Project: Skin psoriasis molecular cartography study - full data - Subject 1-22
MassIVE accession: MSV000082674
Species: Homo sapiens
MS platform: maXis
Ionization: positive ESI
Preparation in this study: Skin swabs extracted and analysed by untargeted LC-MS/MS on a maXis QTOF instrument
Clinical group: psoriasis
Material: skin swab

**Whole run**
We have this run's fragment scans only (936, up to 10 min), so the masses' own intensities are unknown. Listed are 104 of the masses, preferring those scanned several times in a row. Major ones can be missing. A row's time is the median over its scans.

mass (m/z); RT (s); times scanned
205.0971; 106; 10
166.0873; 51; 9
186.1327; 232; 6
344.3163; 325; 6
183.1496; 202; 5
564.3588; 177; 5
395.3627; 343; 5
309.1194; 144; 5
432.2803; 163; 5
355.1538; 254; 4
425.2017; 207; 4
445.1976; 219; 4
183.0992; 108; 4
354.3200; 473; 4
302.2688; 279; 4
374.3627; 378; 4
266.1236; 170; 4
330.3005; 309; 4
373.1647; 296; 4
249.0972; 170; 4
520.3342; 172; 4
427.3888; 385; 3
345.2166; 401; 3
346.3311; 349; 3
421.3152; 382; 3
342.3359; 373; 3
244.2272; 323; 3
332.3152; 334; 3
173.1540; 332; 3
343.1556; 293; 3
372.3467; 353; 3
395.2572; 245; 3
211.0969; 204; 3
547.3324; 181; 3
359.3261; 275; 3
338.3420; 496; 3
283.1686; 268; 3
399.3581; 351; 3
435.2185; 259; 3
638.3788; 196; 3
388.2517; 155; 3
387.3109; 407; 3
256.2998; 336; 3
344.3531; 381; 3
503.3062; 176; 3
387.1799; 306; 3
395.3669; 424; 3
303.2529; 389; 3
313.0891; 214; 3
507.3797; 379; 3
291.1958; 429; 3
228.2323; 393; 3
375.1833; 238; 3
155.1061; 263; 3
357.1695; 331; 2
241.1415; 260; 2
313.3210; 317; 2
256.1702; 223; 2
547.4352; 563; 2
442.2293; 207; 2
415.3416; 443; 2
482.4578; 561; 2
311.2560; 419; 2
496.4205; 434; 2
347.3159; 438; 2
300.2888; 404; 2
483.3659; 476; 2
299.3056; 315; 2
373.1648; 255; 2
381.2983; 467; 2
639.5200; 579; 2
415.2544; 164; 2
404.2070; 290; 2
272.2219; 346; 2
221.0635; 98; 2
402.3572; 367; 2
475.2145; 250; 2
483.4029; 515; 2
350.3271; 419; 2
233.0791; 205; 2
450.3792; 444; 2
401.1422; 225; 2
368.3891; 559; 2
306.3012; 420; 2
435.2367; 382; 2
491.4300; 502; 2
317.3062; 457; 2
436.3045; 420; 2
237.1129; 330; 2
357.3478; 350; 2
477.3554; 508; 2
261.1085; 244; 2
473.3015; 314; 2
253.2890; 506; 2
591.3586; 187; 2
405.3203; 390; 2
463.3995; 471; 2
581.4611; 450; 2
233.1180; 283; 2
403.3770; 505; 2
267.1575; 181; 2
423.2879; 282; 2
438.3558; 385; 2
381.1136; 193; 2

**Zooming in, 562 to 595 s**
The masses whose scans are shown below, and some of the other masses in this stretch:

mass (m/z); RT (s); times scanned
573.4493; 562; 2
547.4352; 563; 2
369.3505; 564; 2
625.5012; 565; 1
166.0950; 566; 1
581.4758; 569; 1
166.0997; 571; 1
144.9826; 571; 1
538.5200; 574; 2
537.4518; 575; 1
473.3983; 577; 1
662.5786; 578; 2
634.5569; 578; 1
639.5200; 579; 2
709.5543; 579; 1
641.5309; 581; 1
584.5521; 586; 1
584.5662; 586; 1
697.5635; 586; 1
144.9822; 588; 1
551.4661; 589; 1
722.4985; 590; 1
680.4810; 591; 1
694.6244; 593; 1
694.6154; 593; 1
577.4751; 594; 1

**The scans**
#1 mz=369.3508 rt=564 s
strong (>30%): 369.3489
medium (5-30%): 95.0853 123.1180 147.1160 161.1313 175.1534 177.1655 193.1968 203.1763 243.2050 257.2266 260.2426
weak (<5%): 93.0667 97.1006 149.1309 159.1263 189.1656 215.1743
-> Low-mass fragments fit 123.1180 C9H15+, 97.1006 C7H13+, 95.0853 C7H11+.

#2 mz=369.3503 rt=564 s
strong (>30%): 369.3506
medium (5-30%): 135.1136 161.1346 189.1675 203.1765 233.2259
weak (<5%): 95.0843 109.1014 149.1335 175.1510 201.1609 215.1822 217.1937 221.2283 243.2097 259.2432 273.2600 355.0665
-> Composition C27H45+; not identified further.

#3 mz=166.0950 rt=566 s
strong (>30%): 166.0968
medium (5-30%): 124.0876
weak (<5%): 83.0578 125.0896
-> Tentative composition C6H13N3NaO+. This scan alone may not settle the call. Confidence 0.76.
Annotated peaks:
83.0578: C2H8N2Na+ (loss of C4H5NO)
124.0876: C6H10N3+
166.0968: precursor

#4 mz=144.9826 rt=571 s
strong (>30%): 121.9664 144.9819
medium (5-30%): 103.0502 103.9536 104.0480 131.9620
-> Tentative composition C5H2N2NaS+. This scan alone may not settle the call. Much of the strong signal is not assigned to this ion.

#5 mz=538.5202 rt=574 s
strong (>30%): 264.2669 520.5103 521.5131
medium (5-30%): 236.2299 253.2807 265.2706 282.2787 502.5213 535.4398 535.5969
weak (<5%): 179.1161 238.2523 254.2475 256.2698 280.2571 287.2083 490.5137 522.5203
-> Level 3: Cer 18:1;O2/16:0 | C34H67NO3 | [M+H]+.
Annotated peaks:
282.2787: C18H36NO+
520.5103: C34H66NO2+ (loss of H2O)

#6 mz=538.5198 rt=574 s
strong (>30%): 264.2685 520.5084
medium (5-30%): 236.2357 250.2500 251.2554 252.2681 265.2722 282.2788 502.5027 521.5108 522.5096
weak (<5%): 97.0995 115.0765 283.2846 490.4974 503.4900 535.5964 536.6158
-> Lipid: Cer 18:1;O2/16:0 (C34H67NO3, [M+H]+).
Annotated peaks:
252.2681: C17H34N+
264.2685: C18H34N+
282.2788: C18H36NO+
502.5027: C34H64NO+ (loss of 2 H2O)
520.5084: C34H66NO2+ (loss of H2O)

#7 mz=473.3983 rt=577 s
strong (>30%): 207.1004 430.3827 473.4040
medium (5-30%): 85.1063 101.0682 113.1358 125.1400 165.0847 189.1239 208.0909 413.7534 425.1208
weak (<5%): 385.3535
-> [M+H]+ of C31H52O3: alpha-TOCHOPHERYL ACETATE, CC(=O)Oc1c(C)c(C)c2c(c1C)CCC(C)(CCCC(C)CCCC(C)CCCC(C)C)O2, or an isomer much like it. Confidence 0.91. Likely class: Prenol lipids.
Annotated peaks:
207.1004: C12H15O3+
430.3827: C29H50O2+•
473.4040: precursor
Structure candidates for C31H52O3 [M+H]+, most likely first:
alpha-TOCHOPHERYL ACETATE, CC(=O)Oc1c(C)c(C)c2c(c1C)CCC(C)(CCCC(C)CCCC(C)CCCC(C)C)O2: 39%
COC(=O)c1c(C)c(C)c2c(c1C)CCC(C)(CCCC(C)CCCC(C)CCCC(C)C)O2: 3%
other: 58%

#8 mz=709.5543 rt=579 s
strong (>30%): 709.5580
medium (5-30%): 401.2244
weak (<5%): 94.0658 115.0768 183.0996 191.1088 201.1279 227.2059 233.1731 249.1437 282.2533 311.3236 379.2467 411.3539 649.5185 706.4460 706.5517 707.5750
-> Low-mass fragments fit 115.0768 C6H11O2+, 94.0658 C6H8N+.

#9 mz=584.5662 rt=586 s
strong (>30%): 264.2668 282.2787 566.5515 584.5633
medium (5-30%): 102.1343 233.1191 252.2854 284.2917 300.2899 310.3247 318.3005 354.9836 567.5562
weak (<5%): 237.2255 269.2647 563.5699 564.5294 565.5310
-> Composition C36H74NO4+; not identified further. Confidence 1.00.
Annotated peaks:
282.2787: C18H36NO+
300.2899: C18H38NO2+
318.3005: C18H40NO3+
566.5515: C36H72NO3+ (loss of H2O)
584.5633: precursor

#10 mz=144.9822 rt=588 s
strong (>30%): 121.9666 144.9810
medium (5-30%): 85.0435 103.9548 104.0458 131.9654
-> Likely inorganic or metal-containing ion. Confidence 0.80.

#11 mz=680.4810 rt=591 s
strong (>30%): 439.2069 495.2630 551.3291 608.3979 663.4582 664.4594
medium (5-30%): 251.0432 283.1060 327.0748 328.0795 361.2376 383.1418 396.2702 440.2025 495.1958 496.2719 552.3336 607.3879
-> Likely Tris(2,4-di-tert-butylphenyl)phosphate, CC(C)(C)c1ccc(OP(=O)(Oc2ccc(C(C)(C)C)cc2C(C)(C)C)Oc2ccc(C(C)(C)C)cc2C(C)(C)C)c(C(C)(C)C)c1 (C42H63O4P, [M+NH4]+). Confidence 0.76. Likely class: Organic phosphoric acids and derivatives.
Annotated peaks:
383.1418: C22H24O4P+
439.2069: C26H32O4P+
440.2025: C25H31NO4P+
495.2630: C30H40O4P+ (loss of C12H27N)
496.2719: C30H41O4P+•
551.3291: C34H48O4P+ (loss of C8H19N)
552.3336: C34H49O4P+•
607.3879: C38H56O4P+ (loss of C4H11N)
608.3979: C38H57O4P+•
663.4582: C42H64O4P+ (loss of NH3)
Structure candidates for C42H63O4P [M+NH4]+, most likely first:
Tris(2,4-di-tert-butylphenyl)phosphate, CC(C)(C)c1ccc(OP(=O)(Oc2ccc(C(C)(C)C)cc2C(C)(C)C)Oc2ccc(C(C)(C)C)cc2C(C)(C)C)c(C(C)(C)C)c1: 76%
other: 24%

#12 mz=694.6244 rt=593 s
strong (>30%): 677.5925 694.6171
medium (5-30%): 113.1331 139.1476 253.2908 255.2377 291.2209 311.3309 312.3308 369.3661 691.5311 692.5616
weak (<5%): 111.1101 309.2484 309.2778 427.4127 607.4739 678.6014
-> Formula candidates: C43H85NO3P+ 0.11. Low-mass fragments fit 139.1476 C10H19+, 113.1331 C8H17+.

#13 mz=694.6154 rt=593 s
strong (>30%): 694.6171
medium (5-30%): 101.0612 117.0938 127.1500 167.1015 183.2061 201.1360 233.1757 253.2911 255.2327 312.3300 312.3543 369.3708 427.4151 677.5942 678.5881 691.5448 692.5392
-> Losses from the precursor: NH3 to 677.5942.

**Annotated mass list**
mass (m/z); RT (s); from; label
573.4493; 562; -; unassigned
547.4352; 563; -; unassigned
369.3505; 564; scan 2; probably C27H45+
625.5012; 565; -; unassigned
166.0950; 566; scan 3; tentatively C6H13N3NaO+
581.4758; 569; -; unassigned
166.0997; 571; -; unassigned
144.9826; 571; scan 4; tentatively C5H2N2NaS+ (the spectrum may be mixed)
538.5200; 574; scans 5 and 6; Cer 18:1;O2/16:0, C34H67NO3 [M+H]+
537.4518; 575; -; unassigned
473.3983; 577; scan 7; alpha-TOCHOPHERYL ACETATE or an isomer, C31H52O3 [M+H]+
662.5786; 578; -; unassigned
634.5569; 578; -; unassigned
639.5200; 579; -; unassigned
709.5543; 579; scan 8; unassigned
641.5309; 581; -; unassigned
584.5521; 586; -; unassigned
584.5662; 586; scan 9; C36H74NO4+
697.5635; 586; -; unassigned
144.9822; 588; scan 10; probably an inorganic or metal-containing ion
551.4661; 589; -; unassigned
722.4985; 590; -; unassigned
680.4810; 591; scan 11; likely Tris(2,4-di-tert-butylphenyl)phosphate, C42H63O4P [M+NH4]+, usually a lab contaminant
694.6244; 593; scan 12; unassigned
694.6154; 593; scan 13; unassigned
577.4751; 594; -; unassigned